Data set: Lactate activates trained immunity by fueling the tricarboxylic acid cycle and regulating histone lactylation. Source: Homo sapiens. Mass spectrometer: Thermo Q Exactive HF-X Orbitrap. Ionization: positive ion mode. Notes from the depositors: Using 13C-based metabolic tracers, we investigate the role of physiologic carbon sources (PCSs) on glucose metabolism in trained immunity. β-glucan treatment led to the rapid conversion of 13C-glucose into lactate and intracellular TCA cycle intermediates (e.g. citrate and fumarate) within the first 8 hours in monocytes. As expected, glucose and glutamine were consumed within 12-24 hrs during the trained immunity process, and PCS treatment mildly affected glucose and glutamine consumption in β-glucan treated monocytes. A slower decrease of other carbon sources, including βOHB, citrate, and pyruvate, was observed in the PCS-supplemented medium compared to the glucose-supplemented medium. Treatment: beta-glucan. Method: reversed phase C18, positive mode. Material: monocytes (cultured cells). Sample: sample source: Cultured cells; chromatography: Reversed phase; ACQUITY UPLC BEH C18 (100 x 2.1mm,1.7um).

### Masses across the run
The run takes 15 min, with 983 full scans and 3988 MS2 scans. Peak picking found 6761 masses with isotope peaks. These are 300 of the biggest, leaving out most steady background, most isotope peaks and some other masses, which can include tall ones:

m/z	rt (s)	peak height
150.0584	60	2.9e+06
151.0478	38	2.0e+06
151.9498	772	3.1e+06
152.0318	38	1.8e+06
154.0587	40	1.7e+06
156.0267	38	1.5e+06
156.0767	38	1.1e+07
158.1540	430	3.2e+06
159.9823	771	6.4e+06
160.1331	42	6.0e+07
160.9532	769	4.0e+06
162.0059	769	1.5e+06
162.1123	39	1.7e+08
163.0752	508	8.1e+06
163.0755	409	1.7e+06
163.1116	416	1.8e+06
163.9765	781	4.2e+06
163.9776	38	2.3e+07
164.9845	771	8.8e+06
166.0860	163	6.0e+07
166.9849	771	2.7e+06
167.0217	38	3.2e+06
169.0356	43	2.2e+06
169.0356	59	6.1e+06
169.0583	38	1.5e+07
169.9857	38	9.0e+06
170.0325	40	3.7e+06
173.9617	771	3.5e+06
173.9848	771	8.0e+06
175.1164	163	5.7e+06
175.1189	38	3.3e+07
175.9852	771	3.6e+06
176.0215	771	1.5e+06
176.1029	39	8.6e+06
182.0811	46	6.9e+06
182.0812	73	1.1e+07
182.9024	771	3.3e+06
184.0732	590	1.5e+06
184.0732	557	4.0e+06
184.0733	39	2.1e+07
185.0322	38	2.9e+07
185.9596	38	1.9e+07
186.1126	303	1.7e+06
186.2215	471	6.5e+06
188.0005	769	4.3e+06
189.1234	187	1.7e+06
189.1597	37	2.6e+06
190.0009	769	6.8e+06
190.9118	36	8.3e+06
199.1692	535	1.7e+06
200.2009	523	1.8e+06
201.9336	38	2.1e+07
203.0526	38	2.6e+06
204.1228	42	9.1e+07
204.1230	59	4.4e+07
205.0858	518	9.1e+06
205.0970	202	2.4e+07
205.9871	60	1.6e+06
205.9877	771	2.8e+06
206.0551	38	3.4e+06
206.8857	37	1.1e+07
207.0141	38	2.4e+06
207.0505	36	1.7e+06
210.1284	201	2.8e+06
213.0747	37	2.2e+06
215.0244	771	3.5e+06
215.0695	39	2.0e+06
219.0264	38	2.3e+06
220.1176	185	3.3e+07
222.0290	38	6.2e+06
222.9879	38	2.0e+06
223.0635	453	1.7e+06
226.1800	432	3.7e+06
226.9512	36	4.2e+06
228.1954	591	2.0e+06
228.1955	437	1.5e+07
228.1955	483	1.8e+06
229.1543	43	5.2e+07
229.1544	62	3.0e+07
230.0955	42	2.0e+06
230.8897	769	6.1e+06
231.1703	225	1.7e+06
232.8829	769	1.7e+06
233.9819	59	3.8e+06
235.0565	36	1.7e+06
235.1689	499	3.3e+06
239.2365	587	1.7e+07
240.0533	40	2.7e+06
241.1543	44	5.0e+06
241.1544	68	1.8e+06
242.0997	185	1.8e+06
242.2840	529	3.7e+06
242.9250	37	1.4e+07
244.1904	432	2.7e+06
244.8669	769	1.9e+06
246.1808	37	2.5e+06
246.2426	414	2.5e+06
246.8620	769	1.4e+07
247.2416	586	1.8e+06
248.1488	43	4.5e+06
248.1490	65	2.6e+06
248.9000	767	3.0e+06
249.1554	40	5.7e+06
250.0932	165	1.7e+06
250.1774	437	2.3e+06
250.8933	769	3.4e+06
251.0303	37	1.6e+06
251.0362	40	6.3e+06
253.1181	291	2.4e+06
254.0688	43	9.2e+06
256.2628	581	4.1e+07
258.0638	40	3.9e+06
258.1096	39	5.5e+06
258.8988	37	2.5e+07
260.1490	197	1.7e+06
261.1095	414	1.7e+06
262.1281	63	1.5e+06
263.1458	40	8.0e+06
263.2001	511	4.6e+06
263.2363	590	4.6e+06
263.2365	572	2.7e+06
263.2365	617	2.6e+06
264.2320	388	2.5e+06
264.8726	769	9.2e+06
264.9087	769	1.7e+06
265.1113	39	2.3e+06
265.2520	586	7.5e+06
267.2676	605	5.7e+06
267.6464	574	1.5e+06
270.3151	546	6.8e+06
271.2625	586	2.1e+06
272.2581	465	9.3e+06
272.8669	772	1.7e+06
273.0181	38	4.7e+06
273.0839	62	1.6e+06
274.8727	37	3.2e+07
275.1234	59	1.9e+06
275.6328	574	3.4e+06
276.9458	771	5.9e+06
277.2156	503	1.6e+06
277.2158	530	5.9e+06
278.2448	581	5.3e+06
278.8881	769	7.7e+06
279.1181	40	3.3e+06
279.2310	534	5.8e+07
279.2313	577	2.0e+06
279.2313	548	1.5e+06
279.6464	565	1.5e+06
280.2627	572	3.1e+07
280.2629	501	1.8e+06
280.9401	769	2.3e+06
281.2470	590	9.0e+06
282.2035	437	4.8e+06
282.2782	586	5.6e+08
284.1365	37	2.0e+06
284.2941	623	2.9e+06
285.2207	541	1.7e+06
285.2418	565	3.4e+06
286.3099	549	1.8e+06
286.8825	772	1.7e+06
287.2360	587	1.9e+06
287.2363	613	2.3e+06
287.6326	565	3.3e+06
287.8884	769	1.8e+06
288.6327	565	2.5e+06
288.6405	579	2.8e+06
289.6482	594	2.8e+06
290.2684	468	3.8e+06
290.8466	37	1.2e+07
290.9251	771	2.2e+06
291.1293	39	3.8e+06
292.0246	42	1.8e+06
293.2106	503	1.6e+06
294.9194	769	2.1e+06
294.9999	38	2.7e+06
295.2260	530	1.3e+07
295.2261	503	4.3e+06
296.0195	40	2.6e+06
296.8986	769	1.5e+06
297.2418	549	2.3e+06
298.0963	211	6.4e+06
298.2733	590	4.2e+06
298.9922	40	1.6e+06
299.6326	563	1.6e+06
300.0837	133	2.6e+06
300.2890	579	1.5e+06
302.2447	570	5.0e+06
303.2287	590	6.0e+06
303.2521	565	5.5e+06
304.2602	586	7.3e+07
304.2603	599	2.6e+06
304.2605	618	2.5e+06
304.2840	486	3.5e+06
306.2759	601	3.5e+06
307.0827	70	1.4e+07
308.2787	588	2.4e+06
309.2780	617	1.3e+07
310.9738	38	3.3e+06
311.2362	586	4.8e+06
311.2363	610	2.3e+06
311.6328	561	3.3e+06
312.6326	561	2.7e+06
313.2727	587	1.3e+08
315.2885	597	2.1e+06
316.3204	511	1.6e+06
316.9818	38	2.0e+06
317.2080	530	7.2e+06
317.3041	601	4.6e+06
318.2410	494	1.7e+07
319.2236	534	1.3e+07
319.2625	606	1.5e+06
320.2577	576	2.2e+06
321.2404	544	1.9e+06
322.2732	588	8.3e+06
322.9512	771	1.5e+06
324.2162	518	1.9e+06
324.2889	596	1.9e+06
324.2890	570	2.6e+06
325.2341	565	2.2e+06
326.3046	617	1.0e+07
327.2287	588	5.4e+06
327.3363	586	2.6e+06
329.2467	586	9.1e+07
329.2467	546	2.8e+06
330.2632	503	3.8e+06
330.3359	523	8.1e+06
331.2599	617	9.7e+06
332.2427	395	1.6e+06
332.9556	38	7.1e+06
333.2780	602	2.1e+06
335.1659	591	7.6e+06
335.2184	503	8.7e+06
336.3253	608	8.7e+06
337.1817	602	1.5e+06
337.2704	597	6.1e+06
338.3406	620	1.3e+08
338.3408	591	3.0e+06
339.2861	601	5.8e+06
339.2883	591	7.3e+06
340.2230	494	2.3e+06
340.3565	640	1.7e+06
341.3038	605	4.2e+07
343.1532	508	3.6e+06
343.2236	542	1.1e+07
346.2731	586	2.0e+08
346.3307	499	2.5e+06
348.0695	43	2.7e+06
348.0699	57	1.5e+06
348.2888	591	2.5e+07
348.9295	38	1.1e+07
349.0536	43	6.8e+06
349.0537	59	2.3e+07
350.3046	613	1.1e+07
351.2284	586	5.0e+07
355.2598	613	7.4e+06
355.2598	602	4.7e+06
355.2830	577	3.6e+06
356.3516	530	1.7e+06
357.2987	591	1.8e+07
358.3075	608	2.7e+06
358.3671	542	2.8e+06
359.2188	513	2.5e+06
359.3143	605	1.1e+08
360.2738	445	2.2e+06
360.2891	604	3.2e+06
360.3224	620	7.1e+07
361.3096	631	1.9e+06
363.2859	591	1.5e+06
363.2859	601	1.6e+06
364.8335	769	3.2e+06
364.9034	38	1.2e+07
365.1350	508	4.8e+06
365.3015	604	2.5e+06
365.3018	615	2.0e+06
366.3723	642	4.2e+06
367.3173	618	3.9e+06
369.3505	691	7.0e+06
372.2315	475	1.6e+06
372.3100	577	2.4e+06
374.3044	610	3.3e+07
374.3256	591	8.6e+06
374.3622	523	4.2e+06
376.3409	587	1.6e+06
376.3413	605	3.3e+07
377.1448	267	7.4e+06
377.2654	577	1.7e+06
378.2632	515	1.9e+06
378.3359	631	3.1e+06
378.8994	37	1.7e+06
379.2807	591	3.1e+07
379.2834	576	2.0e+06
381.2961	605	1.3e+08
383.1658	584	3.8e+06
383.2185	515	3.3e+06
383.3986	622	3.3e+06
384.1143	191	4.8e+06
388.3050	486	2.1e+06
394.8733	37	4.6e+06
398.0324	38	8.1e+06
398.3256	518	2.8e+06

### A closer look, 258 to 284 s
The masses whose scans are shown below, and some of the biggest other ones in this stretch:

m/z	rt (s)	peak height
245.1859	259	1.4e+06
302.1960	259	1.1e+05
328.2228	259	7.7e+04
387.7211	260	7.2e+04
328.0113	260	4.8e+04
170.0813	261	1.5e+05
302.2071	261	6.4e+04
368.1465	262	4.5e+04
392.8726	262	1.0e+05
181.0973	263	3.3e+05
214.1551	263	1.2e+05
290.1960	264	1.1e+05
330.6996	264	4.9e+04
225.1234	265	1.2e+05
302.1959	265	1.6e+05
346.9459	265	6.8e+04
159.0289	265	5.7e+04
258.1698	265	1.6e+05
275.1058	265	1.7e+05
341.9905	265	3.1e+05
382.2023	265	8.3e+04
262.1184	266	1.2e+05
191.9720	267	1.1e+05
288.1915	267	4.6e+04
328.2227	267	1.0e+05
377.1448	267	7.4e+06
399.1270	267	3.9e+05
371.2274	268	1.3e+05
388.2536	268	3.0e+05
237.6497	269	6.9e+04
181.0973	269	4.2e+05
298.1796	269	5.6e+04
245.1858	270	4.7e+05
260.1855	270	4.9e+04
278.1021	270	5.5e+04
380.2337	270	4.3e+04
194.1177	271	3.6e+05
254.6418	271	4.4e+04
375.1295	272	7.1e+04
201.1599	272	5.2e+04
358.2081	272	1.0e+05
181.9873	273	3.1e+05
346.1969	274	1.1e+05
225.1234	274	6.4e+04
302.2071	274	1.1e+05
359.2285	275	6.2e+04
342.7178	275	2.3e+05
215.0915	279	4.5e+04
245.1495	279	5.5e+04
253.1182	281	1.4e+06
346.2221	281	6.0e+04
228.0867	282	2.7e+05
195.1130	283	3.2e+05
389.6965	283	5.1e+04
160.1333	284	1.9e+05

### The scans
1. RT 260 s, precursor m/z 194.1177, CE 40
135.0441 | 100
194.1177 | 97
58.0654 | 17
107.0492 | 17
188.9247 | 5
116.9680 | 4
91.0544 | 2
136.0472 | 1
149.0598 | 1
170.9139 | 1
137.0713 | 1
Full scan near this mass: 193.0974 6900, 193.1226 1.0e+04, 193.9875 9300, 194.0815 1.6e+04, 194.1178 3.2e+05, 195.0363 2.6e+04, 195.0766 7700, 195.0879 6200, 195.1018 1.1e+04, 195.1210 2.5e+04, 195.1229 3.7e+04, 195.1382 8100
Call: Tentatively (4-carboxyphenyl)methyl-trimethylazanium, C[N+](C)(C)Cc1ccc(C(=O)O)cc1 (C11H16NO2, [M]+).
Annotated peaks: 194.1177 precursor | 135.0441 C8H7O2+ (C3H9N lost) | 107.0492 C7H7O+ (C4H9NO lost) | 58.0654 C3H8N+
Structure candidates for C11H16NO2 [M]+, most likely first: (4-carboxyphenyl)methyl-trimethylazanium, C[N+](C)(C)Cc1ccc(C(=O)O)cc1 0.57 | (3-carboxyphenyl)methyl-trimethylazanium, C[N+](C)(C)Cc1cccc(C(=O)O)c1 0.06 | none of these 0.37

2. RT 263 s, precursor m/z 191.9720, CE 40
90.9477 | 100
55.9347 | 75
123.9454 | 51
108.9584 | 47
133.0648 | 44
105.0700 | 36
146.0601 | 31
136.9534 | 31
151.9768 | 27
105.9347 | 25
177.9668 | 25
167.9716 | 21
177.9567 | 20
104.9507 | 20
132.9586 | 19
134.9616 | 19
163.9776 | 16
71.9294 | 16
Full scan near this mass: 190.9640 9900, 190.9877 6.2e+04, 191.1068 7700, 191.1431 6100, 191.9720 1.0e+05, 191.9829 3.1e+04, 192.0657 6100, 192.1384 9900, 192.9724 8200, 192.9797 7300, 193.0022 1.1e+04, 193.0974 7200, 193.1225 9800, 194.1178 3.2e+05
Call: Reads as inorganic or metal-containing ion.

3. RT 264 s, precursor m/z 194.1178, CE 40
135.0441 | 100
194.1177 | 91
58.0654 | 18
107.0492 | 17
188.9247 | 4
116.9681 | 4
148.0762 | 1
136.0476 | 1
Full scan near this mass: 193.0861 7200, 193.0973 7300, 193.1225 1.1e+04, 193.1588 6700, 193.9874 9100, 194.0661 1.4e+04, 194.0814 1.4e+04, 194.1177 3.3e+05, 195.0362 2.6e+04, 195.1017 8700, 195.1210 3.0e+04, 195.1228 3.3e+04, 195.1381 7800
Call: Tentatively (4-carboxyphenyl)methyl-trimethylazanium, C[N+](C)(C)Cc1ccc(C(=O)O)cc1 (C11H16NO2, [M]+).
Annotated peaks: 194.1177 precursor | 135.0441 C8H7O2+ (C3H9N lost) | 107.0492 C7H7O+ (C4H9NO lost) | 58.0654 C3H8N+
Structure candidates for C11H16NO2 [M]+, most likely first: (4-carboxyphenyl)methyl-trimethylazanium, C[N+](C)(C)Cc1ccc(C(=O)O)cc1 0.58 | (3-carboxyphenyl)methyl-trimethylazanium, C[N+](C)(C)Cc1cccc(C(=O)O)c1 0.06 | none of these 0.36

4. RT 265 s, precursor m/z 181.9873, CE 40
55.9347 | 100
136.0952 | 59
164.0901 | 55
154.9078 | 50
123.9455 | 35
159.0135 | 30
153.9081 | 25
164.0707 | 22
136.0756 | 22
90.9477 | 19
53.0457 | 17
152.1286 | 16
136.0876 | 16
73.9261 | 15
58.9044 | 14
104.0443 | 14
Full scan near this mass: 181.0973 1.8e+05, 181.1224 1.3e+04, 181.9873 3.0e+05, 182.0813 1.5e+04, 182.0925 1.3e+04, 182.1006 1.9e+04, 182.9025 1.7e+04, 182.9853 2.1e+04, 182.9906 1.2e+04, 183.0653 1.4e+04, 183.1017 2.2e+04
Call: Reads as inorganic or metal-containing ion.

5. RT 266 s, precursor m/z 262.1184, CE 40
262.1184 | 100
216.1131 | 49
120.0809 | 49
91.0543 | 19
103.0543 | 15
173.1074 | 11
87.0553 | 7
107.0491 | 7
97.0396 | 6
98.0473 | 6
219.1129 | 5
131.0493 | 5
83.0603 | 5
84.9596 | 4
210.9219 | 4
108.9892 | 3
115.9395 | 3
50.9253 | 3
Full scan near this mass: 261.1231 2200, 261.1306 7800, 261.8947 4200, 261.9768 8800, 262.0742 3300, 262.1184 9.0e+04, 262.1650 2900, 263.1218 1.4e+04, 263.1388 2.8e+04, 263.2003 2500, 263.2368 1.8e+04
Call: Ion C13H16N3O3+, likely [M+H]+ of C13H15N3O3; structure open.
Annotated peaks: 262.1184 precursor | 219.1129 C12H15N2O2+ (HNCO lost) | 216.1131 C12H14N3O+ (CH2O2 lost) | 173.1074 C11H13N2+ (C2H3NO3 lost) | 131.0493 C9H7O+ | 120.0809 C8H10N+ | 107.0491 C7H7O+ | 103.0543 C8H7+ | 97.0396 C4H5N2O+ | 91.0543 C7H7+ | 87.0553 C3H7N2O+ | 83.0603 C4H7N2+

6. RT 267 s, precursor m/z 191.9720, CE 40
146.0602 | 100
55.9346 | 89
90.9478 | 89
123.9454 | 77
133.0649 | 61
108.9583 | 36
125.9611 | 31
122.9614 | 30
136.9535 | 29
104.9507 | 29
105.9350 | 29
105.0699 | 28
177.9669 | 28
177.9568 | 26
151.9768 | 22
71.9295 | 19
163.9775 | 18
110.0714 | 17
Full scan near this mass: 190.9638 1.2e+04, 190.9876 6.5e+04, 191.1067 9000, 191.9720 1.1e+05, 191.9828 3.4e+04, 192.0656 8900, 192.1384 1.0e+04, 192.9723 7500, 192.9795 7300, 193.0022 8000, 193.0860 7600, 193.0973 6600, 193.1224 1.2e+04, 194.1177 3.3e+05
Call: Reads as inorganic or metal-containing ion.

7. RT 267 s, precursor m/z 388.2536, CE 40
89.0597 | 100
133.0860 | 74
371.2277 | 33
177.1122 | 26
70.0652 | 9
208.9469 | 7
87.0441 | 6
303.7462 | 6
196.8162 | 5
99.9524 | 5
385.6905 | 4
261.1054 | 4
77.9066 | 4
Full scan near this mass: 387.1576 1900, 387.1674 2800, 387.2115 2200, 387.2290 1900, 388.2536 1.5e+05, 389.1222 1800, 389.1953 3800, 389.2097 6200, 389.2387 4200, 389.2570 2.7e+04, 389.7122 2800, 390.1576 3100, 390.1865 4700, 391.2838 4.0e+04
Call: [M+NH4]+ of C16H34O9, probably Octaethylene glycol, OCCOCCOCCOCCOCCOCCOCCOCCO.
Annotated peaks: 371.2277 C16H35O9+ (NH3 lost) | 177.1122 C8H17O4+ (piece *CCOCCOCCOCCO) | 133.0860 C6H13O3+ (piece *CCOCCOCCO) | 89.0597 C4H9O2+ (piece *CCOCCO) | 87.0441 C4H7O2+
Structure candidates for C16H34O9 [M+NH4]+, most likely first: Octaethylene glycol, OCCOCCOCCOCCOCCOCCOCCOCCO 0.89 | none of these 0.11

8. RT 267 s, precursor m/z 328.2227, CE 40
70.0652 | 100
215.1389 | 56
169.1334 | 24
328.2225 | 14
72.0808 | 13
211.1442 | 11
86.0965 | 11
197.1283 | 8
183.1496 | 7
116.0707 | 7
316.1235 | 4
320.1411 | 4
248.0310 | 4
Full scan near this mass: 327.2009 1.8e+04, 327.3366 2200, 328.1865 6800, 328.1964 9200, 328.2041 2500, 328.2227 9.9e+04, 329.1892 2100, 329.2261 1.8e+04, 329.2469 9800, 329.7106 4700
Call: Ion C16H30N3O4+, likely [M+H]+ of C16H29N3O4; structure open.
Annotated peaks: 328.2225 precursor | 215.1389 C10H19N2O3+ | 211.1442 C11H19N2O2+ | 197.1283 C10H17N2O2+ | 183.1496 C10H19N2O+ | 169.1334 C9H17N2O+ | 116.0707 C5H10NO2+ | 86.0965 C5H12N+ | 72.0808 C4H10N+ | 70.0652 C4H8N+
Structure candidates for C16H29N3O4 [M+H]+, most likely first: Ile-Pro-Val, CCC(C)C(N)C(=O)N1CCCC1C(=O)NC(C(=O)O)C(C)C 0.28 | Leu-Pro-Val, CC(C)CC(N)C(=O)N1CCCC1C(=O)NC(C(=O)O)C(C)C 0.10 | CCC(C)C(NC(=O)C1CCCN1C(=O)C(N)C(C)C)C(=O)O 0.03 | none of these 0.59

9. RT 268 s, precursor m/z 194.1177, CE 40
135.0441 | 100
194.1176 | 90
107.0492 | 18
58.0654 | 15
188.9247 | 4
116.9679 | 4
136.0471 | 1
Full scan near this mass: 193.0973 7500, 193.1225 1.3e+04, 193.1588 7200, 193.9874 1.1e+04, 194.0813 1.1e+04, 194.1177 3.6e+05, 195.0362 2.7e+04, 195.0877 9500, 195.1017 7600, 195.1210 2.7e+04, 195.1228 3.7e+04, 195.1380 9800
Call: Tentatively (4-carboxyphenyl)methyl-trimethylazanium, C[N+](C)(C)Cc1ccc(C(=O)O)cc1 (C11H16NO2, [M]+).
Annotated peaks: 194.1176 precursor | 135.0441 C8H7O2+ (C3H9N lost) | 107.0492 C7H7O+ (C4H9NO lost) | 58.0654 C3H8N+
Structure candidates for C11H16NO2 [M]+, most likely first: (4-carboxyphenyl)methyl-trimethylazanium, C[N+](C)(C)Cc1ccc(C(=O)O)cc1 0.58 | (3-carboxyphenyl)methyl-trimethylazanium, C[N+](C)(C)Cc1cccc(C(=O)O)c1 0.06 | none of these 0.36

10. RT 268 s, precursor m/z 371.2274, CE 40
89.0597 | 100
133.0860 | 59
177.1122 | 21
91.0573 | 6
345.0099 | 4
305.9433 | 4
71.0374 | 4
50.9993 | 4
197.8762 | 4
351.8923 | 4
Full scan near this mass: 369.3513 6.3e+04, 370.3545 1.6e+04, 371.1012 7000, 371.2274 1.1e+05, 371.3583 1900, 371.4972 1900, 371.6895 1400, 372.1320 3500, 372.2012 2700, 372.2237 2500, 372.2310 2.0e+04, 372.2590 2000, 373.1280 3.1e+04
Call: Comes out with scan 7, and together they fit one molecule, C16H34O9, as [M+NH4]+ there and [M+H]+ here. [M+H]+ of C16H34O9: Octaethylene glycol, OCCOCCOCCOCCOCCOCCOCCOCCO.
Annotated peaks: 177.1122 C8H17O4+ (piece *CCOCCOCCOCCO) | 133.0860 C6H13O3+ (piece *CCOCCOCCO) | 89.0597 C4H9O2+ (piece *CCOCCO)
Structure candidates for C16H34O9 [M+H]+, most likely first: Octaethylene glycol, OCCOCCOCCOCCOCCOCCOCCOCCO 0.90 | none of these 0.10

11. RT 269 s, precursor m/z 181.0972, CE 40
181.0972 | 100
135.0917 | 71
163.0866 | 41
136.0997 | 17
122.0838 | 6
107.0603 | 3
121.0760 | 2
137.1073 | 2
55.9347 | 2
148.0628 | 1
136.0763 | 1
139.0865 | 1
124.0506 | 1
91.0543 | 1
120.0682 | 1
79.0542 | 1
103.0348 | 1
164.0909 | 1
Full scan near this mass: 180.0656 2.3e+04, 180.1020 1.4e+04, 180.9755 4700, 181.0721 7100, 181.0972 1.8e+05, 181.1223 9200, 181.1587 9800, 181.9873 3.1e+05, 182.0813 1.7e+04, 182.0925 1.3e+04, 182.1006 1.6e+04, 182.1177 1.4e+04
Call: Composition C9H13N2O2+; not identified further. May be an in-source fragment.
Annotated peaks: 181.0972 precursor | 163.0866 C9H11N2O+ (H2O lost) | 136.0997 C8H12N2+• | 135.0917 C8H11N2+ (CH2O2 lost) | 107.0603 C6H7N2+ (C3H6O2 lost)

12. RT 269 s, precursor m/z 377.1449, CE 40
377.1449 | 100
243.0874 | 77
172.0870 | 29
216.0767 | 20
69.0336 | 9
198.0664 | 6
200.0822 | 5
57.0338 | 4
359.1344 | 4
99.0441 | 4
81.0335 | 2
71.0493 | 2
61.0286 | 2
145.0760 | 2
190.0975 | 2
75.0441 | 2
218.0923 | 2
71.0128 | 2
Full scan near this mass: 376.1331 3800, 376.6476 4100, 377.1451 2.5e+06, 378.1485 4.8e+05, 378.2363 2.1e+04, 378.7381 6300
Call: Neutral formula C17H20N4O6 ([M+H]+); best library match Riboflavin, SMILES Cc1cc2nc3c(=O)[nH]c(=O)nc-3n(CC(O)C(O)C(O)CO)c2cc1C.
Annotated peaks: 377.1449 precursor | 359.1344 C17H19N4O5+ (H2O lost) | 216.0767 C11H10N3O2+ | 200.0822 C11H10N3O+ | 198.0664 C11H8N3O+ | 190.0975 C10H12N3O+ | 172.0870 C10H10N3+ | 99.0441 C5H7O2+ | 81.0335 C5H5O+ | 75.0441 C3H7O2+ | 71.0493 C4H7O+ | 71.0128 C3H3O2+ | 69.0336 C4H5O+ | 61.0286 C2H5O2+ | 57.0338 C3H5O+

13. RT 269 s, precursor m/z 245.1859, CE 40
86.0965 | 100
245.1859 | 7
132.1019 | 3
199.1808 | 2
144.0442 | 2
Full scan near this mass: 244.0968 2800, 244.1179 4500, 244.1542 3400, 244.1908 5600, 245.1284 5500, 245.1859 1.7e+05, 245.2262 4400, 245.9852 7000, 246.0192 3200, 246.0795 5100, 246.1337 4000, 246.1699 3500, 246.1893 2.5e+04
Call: [M+H]+ of C12H24N2O3; a weak lead is Leucylleucine, CC(C)CC(N)C(=O)NC(CC(C)C)C(=O)O or something close to it.
Annotated peaks: 245.1859 precursor | 86.0965 C5H12N+

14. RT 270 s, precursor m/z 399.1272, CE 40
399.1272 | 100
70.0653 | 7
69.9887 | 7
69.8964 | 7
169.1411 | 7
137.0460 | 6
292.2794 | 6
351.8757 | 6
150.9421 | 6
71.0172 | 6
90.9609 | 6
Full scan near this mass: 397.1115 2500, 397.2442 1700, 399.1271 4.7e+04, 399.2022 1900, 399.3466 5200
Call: Appears at about the same time as scan 12, and together they fit one molecule, C17H20N4O6, as [M+H]+ there and [M+Na]+ here. That would make the ion C17H20N4NaO6+.

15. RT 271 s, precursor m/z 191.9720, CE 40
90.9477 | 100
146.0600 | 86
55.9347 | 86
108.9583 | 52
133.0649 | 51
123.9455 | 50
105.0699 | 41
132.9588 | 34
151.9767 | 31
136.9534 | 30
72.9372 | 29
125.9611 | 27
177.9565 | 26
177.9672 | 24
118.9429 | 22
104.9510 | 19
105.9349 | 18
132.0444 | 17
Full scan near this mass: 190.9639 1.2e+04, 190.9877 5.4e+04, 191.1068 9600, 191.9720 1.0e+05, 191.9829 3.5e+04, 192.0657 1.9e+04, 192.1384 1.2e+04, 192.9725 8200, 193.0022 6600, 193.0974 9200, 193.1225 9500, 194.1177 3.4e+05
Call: Reads as inorganic or metal-containing ion.

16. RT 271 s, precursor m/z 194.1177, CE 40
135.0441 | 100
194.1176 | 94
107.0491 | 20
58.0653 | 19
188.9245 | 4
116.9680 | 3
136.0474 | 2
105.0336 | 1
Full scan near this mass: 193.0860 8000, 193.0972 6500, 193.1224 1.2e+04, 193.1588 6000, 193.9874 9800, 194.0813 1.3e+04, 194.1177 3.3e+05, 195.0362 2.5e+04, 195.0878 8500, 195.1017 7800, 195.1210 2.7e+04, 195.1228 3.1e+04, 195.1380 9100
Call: Tentatively (4-carboxyphenyl)methyl-trimethylazanium, C[N+](C)(C)Cc1ccc(C(=O)O)cc1 (C11H16NO2, [M]+).
Annotated peaks: 194.1176 precursor | 135.0441 C8H7O2+ (C3H9N lost) | 107.0491 C7H7O+ (C4H9NO lost) | 58.0653 C3H8N+
Structure candidates for C11H16NO2 [M]+, most likely first: (4-carboxyphenyl)methyl-trimethylazanium, C[N+](C)(C)Cc1ccc(C(=O)O)cc1 0.57 | (3-carboxyphenyl)methyl-trimethylazanium, C[N+](C)(C)Cc1cccc(C(=O)O)c1 0.06 | none of these 0.37

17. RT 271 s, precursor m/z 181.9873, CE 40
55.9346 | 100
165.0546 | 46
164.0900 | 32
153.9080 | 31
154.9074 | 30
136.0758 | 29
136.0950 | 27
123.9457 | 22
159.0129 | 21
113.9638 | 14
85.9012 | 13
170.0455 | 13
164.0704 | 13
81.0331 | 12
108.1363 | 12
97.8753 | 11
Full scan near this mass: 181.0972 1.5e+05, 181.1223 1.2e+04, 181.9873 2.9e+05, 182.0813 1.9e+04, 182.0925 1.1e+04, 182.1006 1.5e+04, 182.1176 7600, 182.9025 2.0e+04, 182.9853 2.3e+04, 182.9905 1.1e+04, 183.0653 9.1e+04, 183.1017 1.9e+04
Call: Reads as inorganic or metal-containing ion. A better scan would help confirm this.

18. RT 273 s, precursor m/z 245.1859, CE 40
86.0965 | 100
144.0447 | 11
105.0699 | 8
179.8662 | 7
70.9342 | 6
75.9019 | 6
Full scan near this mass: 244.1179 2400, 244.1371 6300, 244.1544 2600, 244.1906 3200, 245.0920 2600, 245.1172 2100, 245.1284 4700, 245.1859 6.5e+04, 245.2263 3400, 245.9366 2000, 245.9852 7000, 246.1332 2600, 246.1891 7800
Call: Ion formula probably C12H25N2O3+. Class: Carboxylic acids and derivatives.
Annotated peaks: 105.0699 C8H9+ | 86.0965 C5H12N+

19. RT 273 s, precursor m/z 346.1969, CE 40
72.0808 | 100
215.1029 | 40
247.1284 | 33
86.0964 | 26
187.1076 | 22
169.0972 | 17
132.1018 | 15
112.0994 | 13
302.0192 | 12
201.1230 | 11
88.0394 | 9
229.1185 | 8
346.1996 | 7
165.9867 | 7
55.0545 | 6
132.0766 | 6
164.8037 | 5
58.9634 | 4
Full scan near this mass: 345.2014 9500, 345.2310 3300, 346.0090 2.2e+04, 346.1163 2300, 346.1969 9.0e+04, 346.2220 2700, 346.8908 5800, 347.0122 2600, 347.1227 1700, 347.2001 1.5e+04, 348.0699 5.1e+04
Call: Ion C15H28N3O6+, likely [M+H]+ of C15H27N3O6; structure open.
Annotated peaks: 346.1996 precursor | 247.1284 C10H19N2O5+ (C5H9NO lost) | 229.1185 C10H17N2O4+ | 215.1029 C9H15N2O4+ | 201.1230 C9H17N2O3+ | 187.1076 C8H15N2O3+ | 169.0972 C8H13N2O2+ | 132.1018 C6H14NO2+ | 132.0766 C4H10N3O2+ | 88.0394 C3H6NO2+ | 86.0964 C5H12N+ | 72.0808 C4H10N+ | 55.0545 C4H7+
Structure candidates for C15H27N3O6 [M+H]+, most likely first: Val-Asp-Ile, CCC(C)C(NC(=O)C(CC(=O)O)NC(=O)C(N)C(C)C)C(=O)O 0.09 | Val-Asp-Leu, CC(C)CC(NC(=O)C(CC(=O)O)NC(=O)C(N)C(C)C)C(=O)O 0.07 | none of these 0.84

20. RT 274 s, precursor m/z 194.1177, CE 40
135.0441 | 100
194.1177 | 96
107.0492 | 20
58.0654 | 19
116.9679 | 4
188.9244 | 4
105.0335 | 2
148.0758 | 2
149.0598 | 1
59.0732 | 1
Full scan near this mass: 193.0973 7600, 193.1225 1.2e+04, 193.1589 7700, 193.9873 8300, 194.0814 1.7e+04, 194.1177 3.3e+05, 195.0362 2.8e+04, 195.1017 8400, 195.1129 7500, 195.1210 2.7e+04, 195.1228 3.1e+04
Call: Tentatively (4-carboxyphenyl)methyl-trimethylazanium, C[N+](C)(C)Cc1ccc(C(=O)O)cc1 (C11H16NO2, [M]+).
Annotated peaks: 194.1177 precursor | 135.0441 C8H7O2+ (C3H9N lost) | 107.0492 C7H7O+ (C4H9NO lost) | 58.0654 C3H8N+
Structure candidates for C11H16NO2 [M]+, most likely first: (4-carboxyphenyl)methyl-trimethylazanium, C[N+](C)(C)Cc1ccc(C(=O)O)cc1 0.57 | (3-carboxyphenyl)methyl-trimethylazanium, C[N+](C)(C)Cc1cccc(C(=O)O)c1 0.06 | none of these 0.37

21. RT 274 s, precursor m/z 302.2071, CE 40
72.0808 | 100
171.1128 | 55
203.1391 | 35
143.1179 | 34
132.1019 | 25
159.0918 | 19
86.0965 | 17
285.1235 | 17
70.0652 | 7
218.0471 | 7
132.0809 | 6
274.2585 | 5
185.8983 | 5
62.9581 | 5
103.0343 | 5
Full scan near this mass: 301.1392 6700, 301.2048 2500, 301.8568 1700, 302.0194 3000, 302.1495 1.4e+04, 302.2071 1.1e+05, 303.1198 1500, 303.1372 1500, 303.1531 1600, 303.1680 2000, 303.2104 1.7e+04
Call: Ion C14H28N3O4+, likely [M+H]+ of C14H27N3O4; structure open.
Annotated peaks: 203.1391 C9H19N2O3+ (C5H9NO lost) | 171.1128 C8H15N2O2+ | 159.0918 C10H11N2+ | 143.1179 C7H15N2O+ | 132.1019 C6H14NO2+ | 132.0809 C9H10N+ | 86.0965 C5H12N+ | 72.0808 C4H10N+ | 70.0652 C4H8N+
Structure candidates for C14H27N3O4 [M+H]+, most likely first: Ala-Val-Ile, CCC(C)C(NC(=O)C(NC(=O)C(C)N)C(C)C)C(=O)O 0.16 | Ala-Val-Leu, CC(C)CC(NC(=O)C(NC(=O)C(C)N)C(C)C)C(=O)O 0.12 | none of these 0.72

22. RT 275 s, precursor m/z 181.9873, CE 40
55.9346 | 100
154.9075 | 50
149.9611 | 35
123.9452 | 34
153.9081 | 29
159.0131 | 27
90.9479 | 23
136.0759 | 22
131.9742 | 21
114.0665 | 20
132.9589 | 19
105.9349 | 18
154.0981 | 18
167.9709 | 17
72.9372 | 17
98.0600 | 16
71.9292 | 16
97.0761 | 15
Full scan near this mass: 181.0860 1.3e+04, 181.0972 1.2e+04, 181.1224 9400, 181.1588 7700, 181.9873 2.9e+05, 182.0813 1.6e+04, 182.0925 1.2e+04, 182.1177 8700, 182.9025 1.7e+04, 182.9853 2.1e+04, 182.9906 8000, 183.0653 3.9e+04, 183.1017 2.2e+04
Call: Reads as inorganic or metal-containing ion.

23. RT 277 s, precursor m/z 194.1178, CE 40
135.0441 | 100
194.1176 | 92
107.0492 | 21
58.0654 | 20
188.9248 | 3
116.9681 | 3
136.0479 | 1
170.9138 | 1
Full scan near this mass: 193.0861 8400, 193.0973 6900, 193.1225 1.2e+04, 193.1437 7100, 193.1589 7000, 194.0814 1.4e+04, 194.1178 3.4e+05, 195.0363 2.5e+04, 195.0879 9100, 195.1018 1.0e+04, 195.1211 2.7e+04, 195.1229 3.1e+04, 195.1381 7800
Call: Tentatively (4-carboxyphenyl)methyl-trimethylazanium, C[N+](C)(C)Cc1ccc(C(=O)O)cc1 (C11H16NO2, [M]+).
Annotated peaks: 194.1176 precursor | 135.0441 C8H7O2+ (C3H9N lost) | 107.0492 C7H7O+ (C4H9NO lost) | 58.0654 C3H8N+
Structure candidates for C11H16NO2 [M]+, most likely first: (4-carboxyphenyl)methyl-trimethylazanium, C[N+](C)(C)Cc1ccc(C(=O)O)cc1 0.58 | (3-carboxyphenyl)methyl-trimethylazanium, C[N+](C)(C)Cc1cccc(C(=O)O)c1 0.06 | none of these 0.36

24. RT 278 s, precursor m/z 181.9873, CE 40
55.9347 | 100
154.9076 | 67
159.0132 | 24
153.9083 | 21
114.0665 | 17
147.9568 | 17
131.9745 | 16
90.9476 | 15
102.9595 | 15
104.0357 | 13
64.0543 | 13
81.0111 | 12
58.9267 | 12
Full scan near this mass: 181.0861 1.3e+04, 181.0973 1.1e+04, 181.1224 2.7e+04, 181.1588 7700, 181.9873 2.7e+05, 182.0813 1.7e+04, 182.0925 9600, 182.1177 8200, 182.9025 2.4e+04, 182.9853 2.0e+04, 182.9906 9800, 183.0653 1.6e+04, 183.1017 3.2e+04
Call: Reads as inorganic or metal-containing ion.

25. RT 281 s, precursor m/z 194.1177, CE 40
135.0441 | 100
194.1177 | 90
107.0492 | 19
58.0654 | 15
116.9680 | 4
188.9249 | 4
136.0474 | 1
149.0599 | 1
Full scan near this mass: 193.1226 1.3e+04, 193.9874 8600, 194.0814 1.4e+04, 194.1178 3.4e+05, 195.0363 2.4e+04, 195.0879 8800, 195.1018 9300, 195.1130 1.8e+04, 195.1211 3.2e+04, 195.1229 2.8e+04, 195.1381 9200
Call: Tentatively (4-carboxyphenyl)methyl-trimethylazanium, C[N+](C)(C)Cc1ccc(C(=O)O)cc1 (C11H16NO2, [M]+).
Annotated peaks: 194.1177 precursor | 135.0441 C8H7O2+ (C3H9N lost) | 107.0492 C7H7O+ (C4H9NO lost) | 58.0654 C3H8N+
Structure candidates for C11H16NO2 [M]+, most likely first: (4-carboxyphenyl)methyl-trimethylazanium, C[N+](C)(C)Cc1ccc(C(=O)O)cc1 0.57 | (3-carboxyphenyl)methyl-trimethylazanium, C[N+](C)(C)Cc1cccc(C(=O)O)c1 0.06 | none of these 0.37

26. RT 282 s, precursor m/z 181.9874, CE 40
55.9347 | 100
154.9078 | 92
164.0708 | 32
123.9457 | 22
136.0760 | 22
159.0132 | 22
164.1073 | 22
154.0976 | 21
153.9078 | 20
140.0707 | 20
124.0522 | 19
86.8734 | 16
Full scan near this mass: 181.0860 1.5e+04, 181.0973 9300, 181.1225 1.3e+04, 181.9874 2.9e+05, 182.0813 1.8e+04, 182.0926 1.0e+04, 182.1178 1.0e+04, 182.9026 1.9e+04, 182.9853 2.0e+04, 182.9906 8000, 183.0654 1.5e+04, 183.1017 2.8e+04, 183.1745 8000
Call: Reads as inorganic or metal-containing ion.

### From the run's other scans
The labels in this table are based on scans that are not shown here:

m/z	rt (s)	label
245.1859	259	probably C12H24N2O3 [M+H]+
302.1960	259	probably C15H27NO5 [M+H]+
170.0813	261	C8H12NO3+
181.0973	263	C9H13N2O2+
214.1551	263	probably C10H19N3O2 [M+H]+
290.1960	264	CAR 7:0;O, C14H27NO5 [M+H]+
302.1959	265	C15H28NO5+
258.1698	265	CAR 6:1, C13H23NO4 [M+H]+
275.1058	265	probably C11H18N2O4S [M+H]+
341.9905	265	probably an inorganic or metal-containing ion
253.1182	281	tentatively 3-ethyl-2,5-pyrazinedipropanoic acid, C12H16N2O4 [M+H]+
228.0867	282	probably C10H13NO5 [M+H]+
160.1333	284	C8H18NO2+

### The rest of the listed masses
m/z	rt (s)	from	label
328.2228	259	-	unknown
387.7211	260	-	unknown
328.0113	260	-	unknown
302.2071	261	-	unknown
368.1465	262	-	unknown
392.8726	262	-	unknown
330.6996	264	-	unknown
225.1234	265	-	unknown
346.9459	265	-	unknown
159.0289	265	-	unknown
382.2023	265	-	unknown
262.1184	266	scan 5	probably C13H15N3O3 [M+H]+
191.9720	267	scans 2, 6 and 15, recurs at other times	probably an inorganic or metal-containing ion (perhaps background, or a peak's tail)
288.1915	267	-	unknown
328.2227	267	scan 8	probably C16H29N3O4 [M+H]+
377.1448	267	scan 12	putatively Riboflavin, C17H20N4O6 [M+H]+
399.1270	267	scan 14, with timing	probably [M+Na]+ of the molecule that gives 377.1448 (putatively Riboflavin)
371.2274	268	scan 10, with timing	probably [M+H]+ of the molecule that gives 388.2536 (likely Octaethylene glycol), usually a lab contaminant
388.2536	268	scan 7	likely Octaethylene glycol, C16H34O9 [M+NH4]+, usually a lab contaminant
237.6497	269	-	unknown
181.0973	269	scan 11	C9H13N2O2+
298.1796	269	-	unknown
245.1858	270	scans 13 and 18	tentatively Leucylleucine or an isomer, C12H24N2O3 [M+H]+
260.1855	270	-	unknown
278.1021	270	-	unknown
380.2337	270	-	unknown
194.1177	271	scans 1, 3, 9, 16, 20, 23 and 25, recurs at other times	tentatively (4-carboxyphenyl)methyl-trimethylazanium, C11H16NO2 [M]+, usually a lab contaminant (perhaps background, or a peak's tail)
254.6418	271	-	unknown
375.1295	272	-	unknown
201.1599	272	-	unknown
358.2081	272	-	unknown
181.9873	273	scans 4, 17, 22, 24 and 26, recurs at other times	probably an inorganic or metal-containing ion (perhaps background, or a peak's tail)
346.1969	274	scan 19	probably C15H27N3O6 [M+H]+
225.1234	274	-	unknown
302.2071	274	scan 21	probably C14H27N3O4 [M+H]+
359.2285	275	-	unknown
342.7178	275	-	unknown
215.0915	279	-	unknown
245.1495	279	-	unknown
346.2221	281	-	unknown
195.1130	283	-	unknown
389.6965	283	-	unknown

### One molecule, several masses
- At 267 s, 2 masses probably come from one molecule, putatively Riboflavin (C17H20N4O6): 377.1448 [M+H]+ and 399.1270 [M+Na]+.
- At 268 s, 2 masses probably come from one molecule, likely Octaethylene glycol (C16H34O9), usually a lab contaminant: 388.2536 [M+NH4]+ and 371.2274 [M+H]+.